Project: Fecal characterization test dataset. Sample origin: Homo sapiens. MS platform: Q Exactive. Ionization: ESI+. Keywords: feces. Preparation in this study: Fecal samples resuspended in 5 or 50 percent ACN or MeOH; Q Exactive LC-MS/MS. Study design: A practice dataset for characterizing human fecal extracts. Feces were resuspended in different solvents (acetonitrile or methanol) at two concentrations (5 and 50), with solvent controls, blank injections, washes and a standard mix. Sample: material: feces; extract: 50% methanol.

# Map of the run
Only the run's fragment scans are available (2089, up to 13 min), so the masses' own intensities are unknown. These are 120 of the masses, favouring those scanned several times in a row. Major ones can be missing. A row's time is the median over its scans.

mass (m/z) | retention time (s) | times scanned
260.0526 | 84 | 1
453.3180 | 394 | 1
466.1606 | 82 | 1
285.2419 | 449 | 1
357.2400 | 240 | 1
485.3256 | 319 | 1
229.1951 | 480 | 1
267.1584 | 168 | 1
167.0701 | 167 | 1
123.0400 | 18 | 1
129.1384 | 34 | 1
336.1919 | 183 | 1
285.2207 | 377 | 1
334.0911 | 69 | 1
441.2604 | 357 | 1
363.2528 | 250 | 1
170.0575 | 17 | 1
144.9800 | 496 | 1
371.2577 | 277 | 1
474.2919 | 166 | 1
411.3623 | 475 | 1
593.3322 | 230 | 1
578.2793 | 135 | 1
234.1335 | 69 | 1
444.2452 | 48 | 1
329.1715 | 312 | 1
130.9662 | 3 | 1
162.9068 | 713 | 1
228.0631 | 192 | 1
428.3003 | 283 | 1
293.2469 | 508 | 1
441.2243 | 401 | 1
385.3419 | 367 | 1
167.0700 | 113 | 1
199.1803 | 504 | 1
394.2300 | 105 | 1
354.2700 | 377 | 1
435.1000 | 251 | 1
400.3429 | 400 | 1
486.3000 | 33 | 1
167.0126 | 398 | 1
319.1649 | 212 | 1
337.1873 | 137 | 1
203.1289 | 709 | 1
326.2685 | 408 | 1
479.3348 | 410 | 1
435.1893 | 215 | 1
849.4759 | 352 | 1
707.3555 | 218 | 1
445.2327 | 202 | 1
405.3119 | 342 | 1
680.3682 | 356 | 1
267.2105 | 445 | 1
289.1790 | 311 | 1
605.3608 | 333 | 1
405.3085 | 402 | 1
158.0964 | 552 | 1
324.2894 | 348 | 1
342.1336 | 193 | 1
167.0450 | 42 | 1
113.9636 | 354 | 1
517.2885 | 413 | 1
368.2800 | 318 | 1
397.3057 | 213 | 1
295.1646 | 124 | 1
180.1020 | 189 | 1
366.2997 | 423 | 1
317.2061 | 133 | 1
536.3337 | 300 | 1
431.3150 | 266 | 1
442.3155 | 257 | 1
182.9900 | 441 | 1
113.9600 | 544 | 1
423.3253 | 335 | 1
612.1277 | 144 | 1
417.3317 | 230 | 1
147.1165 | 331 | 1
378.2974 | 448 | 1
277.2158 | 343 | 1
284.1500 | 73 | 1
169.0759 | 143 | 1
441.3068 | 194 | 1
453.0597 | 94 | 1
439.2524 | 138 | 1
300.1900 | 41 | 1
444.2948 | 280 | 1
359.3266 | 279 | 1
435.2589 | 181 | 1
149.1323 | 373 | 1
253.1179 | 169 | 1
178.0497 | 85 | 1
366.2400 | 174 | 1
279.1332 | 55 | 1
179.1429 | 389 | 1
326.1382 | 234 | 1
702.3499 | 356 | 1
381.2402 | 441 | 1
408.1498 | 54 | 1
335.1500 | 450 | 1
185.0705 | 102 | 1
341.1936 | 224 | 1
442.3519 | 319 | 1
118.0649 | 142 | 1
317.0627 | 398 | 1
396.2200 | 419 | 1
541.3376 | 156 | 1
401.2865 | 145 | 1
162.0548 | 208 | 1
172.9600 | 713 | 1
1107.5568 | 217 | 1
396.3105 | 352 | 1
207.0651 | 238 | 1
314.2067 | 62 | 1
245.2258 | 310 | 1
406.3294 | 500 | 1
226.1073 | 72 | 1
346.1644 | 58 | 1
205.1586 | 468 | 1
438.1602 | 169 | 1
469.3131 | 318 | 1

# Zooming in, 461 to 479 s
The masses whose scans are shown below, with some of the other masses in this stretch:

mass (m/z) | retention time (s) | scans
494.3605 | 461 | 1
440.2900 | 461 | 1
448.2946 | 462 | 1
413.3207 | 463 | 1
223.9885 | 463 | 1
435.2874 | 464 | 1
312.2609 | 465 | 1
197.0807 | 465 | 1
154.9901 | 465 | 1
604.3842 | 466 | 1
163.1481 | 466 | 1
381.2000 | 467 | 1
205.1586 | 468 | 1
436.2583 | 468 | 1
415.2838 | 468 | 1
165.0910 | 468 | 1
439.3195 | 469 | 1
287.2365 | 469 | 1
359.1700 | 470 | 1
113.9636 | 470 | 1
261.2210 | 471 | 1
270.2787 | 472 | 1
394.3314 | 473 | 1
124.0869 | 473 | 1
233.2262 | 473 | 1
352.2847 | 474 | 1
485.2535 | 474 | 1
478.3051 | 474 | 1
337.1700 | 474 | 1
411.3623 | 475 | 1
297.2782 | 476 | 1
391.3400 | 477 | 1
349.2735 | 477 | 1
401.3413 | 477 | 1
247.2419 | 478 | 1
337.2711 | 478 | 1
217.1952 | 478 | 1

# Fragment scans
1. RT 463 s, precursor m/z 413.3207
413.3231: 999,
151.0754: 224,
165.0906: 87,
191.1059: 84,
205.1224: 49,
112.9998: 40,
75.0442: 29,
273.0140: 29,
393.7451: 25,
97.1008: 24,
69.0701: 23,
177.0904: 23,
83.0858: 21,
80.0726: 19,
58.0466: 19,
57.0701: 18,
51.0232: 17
Low-mass fragments fit 97.1008 C7H13+, 83.0858 C6H11+, 75.0442 C3H7O2+, 69.0701 C5H9+, 57.0701 C4H9+. Formula: undetermined. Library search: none.

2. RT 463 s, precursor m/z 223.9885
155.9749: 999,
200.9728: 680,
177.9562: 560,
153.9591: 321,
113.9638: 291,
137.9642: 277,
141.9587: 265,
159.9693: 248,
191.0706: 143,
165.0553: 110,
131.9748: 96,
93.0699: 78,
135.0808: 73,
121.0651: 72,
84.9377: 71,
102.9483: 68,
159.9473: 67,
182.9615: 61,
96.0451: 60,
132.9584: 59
Likely inorganic or metal-containing ion.

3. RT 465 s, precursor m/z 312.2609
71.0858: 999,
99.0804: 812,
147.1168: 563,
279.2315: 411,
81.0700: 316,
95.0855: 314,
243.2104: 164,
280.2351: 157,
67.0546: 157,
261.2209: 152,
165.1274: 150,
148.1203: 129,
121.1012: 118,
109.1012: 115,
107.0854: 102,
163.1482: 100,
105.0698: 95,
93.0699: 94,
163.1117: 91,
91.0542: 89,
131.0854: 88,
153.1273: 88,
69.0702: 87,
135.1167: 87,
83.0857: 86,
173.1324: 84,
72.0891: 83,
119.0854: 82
A weak lead: FA 18:2;O methyl ester, C19H34O3, [M+H]+. The selected precursor is its M+1 isotope peak.

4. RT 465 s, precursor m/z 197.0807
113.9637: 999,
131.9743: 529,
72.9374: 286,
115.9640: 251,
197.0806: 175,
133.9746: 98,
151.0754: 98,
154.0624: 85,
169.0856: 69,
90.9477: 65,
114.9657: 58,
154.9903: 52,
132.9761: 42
C10H13O4+; most likely C10H12O4 as [M+H]+. No structure assigned. Much of the strong signal is not assigned to this ion.

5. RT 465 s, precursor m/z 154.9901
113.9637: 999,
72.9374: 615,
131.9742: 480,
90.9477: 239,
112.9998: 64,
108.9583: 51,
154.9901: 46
Likely inorganic or metal-containing ion.

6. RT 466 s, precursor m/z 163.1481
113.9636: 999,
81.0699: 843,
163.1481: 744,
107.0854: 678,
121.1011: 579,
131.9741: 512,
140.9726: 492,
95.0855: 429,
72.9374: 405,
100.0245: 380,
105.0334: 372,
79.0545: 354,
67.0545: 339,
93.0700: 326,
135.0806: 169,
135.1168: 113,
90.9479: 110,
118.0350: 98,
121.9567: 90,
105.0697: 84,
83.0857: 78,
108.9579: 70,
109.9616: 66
Neutral losses: C2H4 to 135.1168, C3H6 to 121.1011, C4H8 to 107.0854, C5H8 to 95.0855. Assigned ions: 107.0854 C8H11+, 81.0699 C6H9+. Composition C12H19+; not identified further.

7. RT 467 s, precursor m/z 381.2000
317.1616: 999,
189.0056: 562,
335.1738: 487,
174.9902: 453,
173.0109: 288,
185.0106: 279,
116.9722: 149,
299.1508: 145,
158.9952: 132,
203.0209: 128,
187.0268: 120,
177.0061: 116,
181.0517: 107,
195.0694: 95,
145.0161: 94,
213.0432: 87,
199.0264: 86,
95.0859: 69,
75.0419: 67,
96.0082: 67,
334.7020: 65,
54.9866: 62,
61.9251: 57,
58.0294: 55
Low-mass fragments fit 96.0082 C4H2NO2+, 95.0859 C7H11+. Formula: undetermined. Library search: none.

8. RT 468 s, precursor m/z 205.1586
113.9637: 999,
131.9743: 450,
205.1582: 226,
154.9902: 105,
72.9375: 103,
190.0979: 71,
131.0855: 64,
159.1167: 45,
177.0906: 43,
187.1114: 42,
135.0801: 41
Peaks explained: 159.1167 C12H15+, 131.0855 C10H11+. Composition C14H21O+; not identified further. Much of the strong signal is not assigned to this ion.

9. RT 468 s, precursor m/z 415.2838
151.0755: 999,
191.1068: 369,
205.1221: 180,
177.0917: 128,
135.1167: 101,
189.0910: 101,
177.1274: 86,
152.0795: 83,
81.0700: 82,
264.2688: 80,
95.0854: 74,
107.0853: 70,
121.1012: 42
Assigned ions: 191.1068 C12H15O2+, 151.0755 C9H11O2+. C26H39O4+; most likely C26H38O4 as [M+H]+. No structure assigned. Class: Prenol lipids.
Ranked candidates for C26H38O4 [M+H]+: COC(=O)CCC(C)=CCCC(C)=CCCC1(C)CCc2cc(O)c(C)c(C)c2O1 (in silico) 0.15; 11'-Carboxy-alpha-tocotrienol, CC(=CCCC1(C)CCc2c(C)c(O)c(C)c(C)c2O1)CCC=C(C)CCC(=O)O 0.05; COC(=O)CCC(C)=CCCC(C)=CCCC1(C)CCc2cc(OC)cc(C)c2O1 (in silico) 0.03; none of these 0.77

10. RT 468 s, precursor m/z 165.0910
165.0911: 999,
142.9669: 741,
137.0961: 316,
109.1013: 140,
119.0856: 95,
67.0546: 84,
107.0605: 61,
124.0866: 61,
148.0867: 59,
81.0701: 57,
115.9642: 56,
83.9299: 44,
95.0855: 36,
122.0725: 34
Neutral losses: CO to 137.0961, CH2O2 to 119.0856. Fragments: 137.0961 C9H13O+, 119.0856 C9H11+, 109.1013 C8H13+, 67.0546 C5H7+. Composition C10H13O2+; not identified further.

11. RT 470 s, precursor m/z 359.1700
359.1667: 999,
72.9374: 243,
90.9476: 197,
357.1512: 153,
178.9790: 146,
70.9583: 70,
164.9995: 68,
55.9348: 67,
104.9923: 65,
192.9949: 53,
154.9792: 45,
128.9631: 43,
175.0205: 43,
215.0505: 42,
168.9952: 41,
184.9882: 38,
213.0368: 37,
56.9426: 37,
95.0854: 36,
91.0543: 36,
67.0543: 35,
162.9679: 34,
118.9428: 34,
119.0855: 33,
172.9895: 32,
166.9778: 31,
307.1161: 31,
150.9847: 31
Likely iron adduct ion: FeC17H35O2S+.

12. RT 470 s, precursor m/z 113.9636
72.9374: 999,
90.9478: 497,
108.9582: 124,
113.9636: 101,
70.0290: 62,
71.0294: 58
Likely iron adduct ion: FeC2H4NO+.

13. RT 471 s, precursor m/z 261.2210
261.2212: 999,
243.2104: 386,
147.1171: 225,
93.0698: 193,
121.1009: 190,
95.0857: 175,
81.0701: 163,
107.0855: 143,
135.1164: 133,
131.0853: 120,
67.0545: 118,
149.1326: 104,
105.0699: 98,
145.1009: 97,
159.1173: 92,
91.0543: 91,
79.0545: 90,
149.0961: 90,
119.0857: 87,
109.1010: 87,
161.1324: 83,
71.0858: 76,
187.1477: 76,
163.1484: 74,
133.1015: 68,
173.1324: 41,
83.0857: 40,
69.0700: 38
Neutral losses: H2O to 243.2104. A weak lead: FA 18:3, C18H30O2, [M+H-H2O]+.

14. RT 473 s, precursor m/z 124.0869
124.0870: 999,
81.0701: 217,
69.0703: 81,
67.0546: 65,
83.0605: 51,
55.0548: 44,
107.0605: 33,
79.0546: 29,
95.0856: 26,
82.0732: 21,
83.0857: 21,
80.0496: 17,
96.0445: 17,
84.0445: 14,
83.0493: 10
Neutral losses: NH3 to 107.0605. Assigned ions: 107.0605 C6H7N2+, 83.0605 C4H7N2+, 80.0496 C5H6N+, 69.0703 C5H9+, 67.0546 C5H7+, 55.0548 C4H7+. Composition C6H10N3+; not identified further.

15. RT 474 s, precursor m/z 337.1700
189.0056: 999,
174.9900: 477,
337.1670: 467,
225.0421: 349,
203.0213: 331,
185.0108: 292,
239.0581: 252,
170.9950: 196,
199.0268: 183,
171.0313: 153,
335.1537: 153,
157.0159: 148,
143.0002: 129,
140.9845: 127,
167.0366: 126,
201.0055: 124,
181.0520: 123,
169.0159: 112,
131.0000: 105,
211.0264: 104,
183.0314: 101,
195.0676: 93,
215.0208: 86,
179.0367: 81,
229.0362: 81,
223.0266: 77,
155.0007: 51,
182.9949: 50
Likely nickel adduct ion: NiC15H35O2S+.

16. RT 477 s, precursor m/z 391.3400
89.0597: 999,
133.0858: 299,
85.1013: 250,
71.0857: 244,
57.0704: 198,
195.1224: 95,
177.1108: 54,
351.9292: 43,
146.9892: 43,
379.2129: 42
Assigned ions: 85.1013 C6H13+, 71.0857 C5H11+. [M+H]+ of C22H46O5; a weak lead is 2-[2-[2-(2-tetradecoxyethoxy)ethoxy]ethoxy]ethanol, CCCCCCCCCCCCCCOCCOCCOCCOCCO or something close to it. Class: Organooxygen compounds.

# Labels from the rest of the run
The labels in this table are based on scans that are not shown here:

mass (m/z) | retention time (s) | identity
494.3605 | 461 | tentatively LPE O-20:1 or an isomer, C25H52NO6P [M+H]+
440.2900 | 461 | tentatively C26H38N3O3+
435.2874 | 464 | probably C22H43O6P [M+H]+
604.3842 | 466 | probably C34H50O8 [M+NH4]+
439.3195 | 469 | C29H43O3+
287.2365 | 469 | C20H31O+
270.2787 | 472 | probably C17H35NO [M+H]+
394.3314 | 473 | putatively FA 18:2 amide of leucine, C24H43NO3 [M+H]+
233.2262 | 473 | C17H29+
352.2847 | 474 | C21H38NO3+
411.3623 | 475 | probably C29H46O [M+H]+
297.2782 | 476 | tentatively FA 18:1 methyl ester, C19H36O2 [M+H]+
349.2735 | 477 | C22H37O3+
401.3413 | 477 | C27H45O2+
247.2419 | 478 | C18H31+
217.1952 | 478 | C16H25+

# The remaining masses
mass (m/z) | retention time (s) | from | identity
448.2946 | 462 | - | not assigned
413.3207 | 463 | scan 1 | not assigned
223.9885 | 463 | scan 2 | probably an inorganic or metal-containing ion
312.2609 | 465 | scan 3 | perhaps an isotope peak of C19H35O3+
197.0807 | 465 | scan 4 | probably C10H12O4 [M+H]+ (the spectrum may be mixed)
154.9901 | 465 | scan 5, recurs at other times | probably an inorganic or metal-containing ion (perhaps background, or a peak's tail)
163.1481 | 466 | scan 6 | C12H19+
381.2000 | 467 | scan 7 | not assigned
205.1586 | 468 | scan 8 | probably C14H21O+ (the spectrum may be mixed)
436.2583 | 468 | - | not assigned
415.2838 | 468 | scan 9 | probably C26H38O4 [M+H]+
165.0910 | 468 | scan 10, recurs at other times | probably C10H13O2+ (perhaps background, or a peak's tail)
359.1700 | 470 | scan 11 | probably an iron adduct ion
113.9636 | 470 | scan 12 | probably an iron adduct ion
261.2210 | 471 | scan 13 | tentatively FA 18:3, C18H30O2 [M+H-H2O]+
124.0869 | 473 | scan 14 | C6H10N3+
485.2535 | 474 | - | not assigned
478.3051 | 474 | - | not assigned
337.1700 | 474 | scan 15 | probably a nickel adduct ion
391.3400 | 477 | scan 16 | tentatively 2-[2-[2-(2-tetradecoxyethoxy)ethoxy]ethoxy]ethanol or an isomer, C22H46O5 [M+H]+, usually a lab contaminant
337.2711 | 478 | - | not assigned